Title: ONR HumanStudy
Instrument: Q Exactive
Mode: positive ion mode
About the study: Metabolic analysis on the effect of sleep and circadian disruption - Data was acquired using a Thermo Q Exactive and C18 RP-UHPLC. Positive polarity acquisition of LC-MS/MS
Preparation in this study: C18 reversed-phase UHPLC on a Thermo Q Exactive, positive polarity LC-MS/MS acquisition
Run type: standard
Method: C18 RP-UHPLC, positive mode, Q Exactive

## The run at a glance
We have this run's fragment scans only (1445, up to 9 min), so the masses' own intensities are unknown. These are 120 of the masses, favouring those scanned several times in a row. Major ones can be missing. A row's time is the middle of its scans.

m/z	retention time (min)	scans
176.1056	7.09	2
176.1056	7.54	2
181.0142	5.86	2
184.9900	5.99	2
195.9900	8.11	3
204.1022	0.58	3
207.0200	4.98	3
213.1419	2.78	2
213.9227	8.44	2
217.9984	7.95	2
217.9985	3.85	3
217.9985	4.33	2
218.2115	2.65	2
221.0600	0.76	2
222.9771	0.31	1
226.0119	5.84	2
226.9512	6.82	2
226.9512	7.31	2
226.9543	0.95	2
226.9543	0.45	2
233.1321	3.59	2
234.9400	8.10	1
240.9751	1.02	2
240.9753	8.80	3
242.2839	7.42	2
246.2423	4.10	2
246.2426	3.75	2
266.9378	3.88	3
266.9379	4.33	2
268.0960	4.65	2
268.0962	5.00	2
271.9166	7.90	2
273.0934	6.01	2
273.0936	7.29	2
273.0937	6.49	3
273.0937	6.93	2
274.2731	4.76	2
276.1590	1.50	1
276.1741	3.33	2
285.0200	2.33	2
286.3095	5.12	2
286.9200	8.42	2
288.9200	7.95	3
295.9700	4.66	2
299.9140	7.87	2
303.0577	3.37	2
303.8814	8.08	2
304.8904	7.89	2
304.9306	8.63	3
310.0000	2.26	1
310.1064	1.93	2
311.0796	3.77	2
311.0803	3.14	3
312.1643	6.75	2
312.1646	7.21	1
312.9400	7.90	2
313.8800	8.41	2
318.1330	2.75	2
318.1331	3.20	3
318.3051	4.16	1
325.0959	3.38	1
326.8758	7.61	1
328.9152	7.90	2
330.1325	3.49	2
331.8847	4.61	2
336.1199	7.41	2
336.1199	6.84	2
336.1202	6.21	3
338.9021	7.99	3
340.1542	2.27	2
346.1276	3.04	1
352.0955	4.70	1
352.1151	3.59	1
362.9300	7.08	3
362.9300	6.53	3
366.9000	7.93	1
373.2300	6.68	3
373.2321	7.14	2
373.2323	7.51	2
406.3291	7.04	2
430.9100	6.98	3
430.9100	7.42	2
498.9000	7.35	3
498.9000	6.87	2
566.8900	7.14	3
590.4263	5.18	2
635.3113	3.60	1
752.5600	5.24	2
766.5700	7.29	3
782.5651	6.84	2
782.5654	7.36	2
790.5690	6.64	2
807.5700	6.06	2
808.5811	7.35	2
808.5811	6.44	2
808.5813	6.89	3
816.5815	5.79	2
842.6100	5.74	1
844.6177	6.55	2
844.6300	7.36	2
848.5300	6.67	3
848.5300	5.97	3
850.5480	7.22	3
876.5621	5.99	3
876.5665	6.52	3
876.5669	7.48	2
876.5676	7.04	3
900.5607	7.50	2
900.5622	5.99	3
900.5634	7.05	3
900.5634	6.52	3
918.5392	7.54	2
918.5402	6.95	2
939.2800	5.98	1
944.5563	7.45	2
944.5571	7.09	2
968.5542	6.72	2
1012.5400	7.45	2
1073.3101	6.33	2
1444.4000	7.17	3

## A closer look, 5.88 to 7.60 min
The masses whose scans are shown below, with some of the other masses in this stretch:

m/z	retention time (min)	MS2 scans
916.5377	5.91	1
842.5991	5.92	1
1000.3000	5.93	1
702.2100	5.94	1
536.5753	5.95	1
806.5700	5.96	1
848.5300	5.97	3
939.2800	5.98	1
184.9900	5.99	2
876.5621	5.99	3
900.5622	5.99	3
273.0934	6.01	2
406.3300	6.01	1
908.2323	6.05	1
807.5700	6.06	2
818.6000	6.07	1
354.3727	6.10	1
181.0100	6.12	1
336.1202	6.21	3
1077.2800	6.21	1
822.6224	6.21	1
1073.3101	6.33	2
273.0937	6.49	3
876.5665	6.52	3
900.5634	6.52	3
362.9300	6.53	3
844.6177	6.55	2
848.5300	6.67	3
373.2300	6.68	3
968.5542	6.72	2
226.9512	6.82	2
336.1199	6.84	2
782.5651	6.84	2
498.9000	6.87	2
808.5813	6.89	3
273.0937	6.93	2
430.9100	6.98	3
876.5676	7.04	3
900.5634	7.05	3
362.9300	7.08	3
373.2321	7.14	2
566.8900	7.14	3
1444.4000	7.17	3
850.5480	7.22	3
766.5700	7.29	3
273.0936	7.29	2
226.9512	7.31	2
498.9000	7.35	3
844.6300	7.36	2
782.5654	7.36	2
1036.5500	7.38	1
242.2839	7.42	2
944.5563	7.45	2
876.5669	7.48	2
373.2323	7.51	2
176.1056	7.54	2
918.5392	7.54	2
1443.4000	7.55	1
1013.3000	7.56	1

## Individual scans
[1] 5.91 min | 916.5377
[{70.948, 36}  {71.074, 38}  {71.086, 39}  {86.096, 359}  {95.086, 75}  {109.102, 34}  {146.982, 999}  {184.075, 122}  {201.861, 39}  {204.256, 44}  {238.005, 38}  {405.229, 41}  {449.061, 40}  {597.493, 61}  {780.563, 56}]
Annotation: No annotation.

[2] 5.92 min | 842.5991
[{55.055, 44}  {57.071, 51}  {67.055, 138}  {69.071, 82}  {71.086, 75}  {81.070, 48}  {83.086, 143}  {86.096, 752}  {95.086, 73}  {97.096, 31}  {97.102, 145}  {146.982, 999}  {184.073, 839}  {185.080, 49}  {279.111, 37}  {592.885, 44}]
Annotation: No confident match or formula.

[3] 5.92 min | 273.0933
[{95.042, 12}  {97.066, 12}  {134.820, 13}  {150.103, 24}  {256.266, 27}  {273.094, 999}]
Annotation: Tentative composition C10H18NaO7+. Another ion of the same compound would help confirm this.

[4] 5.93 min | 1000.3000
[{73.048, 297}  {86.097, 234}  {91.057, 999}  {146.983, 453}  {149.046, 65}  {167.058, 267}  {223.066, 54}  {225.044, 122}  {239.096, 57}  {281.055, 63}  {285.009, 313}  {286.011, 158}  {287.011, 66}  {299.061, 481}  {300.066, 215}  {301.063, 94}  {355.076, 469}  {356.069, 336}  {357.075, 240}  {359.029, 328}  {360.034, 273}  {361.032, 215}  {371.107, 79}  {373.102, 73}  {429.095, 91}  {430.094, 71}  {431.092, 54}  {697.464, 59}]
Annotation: Likely siloxane background ion.

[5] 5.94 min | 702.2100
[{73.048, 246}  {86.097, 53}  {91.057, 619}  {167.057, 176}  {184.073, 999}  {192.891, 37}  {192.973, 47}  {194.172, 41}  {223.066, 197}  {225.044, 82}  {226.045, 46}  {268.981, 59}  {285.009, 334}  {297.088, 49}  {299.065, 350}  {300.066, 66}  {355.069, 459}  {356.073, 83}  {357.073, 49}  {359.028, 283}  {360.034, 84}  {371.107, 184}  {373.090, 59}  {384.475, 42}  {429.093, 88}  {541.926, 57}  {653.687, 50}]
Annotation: Likely siloxane background ion. A better scan would help confirm this.

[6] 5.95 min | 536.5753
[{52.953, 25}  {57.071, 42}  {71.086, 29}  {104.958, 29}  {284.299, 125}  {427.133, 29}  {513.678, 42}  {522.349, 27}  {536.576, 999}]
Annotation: Tentative composition C36H74NO+.

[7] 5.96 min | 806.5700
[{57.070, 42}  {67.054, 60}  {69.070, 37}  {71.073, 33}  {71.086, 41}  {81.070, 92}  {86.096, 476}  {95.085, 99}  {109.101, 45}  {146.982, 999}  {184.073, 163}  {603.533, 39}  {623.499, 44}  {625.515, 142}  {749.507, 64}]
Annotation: Tentative composition C46H81NO8P+. Much of the strong signal is not assigned to this ion.

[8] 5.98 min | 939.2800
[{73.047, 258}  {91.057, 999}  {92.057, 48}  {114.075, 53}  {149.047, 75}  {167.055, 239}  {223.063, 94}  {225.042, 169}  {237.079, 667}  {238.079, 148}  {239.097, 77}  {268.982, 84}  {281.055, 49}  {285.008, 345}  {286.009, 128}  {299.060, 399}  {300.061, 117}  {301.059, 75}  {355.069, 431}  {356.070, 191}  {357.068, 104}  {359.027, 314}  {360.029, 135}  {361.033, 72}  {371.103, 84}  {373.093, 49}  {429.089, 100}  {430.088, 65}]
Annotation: Likely siloxane background ion.

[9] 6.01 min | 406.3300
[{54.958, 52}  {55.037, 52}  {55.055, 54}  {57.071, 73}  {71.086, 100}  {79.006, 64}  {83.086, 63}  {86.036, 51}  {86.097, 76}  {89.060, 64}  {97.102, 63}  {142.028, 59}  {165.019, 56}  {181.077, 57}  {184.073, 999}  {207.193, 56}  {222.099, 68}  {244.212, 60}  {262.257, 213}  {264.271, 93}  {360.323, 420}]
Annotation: No annotation.

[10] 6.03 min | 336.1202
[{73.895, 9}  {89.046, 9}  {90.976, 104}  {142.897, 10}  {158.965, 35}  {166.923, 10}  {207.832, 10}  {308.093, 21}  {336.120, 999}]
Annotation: Ion formula C18H19NNaO4+; adduct and structure open. Another ion of the same compound would help confirm this.

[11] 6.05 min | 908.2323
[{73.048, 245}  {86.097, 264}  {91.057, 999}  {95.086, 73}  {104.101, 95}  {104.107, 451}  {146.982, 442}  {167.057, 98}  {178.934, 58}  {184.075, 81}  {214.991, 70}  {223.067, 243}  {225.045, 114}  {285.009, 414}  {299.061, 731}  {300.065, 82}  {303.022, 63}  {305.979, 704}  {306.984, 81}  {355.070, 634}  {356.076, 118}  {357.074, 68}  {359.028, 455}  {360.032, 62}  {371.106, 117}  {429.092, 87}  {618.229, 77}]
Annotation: Unassigned.

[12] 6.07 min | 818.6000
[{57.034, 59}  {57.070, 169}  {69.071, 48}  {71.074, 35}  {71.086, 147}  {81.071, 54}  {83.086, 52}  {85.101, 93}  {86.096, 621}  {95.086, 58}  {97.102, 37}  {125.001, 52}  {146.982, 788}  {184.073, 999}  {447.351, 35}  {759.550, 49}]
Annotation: No confident match or formula.

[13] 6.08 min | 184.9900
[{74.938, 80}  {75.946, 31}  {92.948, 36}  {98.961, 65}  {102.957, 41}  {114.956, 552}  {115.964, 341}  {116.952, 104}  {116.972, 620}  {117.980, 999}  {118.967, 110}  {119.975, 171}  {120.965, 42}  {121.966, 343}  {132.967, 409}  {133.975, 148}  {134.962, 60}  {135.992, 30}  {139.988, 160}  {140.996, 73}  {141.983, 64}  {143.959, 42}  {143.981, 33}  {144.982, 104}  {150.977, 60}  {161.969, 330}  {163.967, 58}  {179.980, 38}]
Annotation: Likely inorganic or metal-containing ion.

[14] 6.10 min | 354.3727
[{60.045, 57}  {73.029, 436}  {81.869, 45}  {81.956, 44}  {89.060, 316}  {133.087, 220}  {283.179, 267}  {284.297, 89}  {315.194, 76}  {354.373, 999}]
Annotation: Tentative composition C23H48NO+. A better scan would help confirm this.

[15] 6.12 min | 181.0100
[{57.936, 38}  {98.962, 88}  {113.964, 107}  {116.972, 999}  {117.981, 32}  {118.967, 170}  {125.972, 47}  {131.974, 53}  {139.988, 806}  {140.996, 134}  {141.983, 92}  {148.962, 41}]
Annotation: Likely inorganic or metal-containing ion. A better scan would help confirm this.

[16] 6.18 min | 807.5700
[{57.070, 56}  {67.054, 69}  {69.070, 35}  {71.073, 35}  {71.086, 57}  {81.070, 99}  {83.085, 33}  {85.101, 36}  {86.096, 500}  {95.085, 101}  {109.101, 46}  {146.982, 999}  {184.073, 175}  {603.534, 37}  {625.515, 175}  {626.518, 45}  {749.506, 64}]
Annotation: No annotation.

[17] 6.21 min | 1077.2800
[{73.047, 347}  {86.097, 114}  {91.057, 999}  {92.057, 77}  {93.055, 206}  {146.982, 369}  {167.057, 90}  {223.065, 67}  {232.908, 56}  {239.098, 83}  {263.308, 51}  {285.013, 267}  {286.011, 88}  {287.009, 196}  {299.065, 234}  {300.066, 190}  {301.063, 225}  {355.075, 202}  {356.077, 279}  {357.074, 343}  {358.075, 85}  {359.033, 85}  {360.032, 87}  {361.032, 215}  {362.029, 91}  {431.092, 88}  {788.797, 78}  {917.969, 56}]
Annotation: Unassigned.

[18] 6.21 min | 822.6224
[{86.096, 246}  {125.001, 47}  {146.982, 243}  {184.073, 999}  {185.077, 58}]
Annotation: Tentatively the lipid PC O-40:6 (C48H86NO7P, [M+H]+). What was isolated is the M+2 isotope of that ion.

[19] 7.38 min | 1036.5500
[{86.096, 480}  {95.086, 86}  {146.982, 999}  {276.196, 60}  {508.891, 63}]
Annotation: Not annotated.

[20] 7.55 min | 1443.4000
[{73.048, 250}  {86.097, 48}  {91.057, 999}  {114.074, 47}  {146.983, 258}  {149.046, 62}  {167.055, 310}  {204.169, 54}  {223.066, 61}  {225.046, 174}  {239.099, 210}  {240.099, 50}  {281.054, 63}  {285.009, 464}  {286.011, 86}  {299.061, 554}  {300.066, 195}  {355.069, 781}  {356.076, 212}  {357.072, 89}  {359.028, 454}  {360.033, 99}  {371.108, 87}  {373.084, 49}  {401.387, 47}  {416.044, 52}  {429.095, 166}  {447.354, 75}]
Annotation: Likely siloxane background ion.

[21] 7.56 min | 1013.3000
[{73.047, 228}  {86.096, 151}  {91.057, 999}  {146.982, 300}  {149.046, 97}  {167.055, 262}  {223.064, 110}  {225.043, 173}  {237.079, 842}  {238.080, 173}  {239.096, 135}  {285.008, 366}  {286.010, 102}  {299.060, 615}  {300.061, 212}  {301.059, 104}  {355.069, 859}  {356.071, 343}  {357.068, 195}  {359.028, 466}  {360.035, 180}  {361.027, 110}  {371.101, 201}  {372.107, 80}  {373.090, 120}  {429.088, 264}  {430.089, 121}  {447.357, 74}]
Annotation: Likely siloxane background ion.

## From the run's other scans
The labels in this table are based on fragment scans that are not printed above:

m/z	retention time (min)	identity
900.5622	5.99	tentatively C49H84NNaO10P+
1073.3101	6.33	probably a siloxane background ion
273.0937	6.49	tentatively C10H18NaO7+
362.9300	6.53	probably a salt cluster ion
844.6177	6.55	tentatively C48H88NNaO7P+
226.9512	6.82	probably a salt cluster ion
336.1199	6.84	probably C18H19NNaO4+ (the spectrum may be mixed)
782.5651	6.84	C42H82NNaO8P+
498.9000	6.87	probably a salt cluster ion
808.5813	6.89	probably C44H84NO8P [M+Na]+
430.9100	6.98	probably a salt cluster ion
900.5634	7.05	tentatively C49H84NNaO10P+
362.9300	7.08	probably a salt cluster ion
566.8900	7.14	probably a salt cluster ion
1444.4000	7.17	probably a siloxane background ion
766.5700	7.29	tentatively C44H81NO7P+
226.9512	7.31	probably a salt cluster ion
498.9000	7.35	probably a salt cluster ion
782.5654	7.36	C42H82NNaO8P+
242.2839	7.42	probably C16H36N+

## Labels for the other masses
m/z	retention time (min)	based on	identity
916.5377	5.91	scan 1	unknown
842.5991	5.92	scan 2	unknown
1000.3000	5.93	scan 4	probably a siloxane background ion
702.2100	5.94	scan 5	probably a siloxane background ion
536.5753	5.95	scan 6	tentatively C36H74NO+
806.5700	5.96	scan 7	tentatively C46H81NO8P+ (the spectrum may be mixed)
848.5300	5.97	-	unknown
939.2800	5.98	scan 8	probably a siloxane background ion
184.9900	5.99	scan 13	probably an inorganic or metal-containing ion
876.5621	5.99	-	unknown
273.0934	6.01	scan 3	tentatively C10H18NaO7+
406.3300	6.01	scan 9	unknown
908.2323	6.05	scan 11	unknown
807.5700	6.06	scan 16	unknown
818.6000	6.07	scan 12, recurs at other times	unknown (perhaps background, or a peak's tail)
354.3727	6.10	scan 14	tentatively C23H48NO+
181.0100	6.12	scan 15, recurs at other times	probably an inorganic or metal-containing ion (perhaps background, or a peak's tail)
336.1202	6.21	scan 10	probably C18H19NNaO4+
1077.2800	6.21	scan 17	unknown
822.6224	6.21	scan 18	perhaps an isotope peak of C48H87NO7P+
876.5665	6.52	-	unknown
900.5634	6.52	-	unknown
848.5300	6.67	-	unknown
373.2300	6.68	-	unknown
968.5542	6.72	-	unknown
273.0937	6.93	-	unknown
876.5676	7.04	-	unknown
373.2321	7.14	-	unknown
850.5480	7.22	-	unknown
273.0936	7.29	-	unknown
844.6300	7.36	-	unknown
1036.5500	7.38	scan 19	unknown
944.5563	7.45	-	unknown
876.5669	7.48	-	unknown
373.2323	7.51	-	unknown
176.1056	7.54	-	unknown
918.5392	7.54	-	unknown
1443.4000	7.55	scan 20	probably a siloxane background ion
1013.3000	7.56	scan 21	probably a siloxane background ion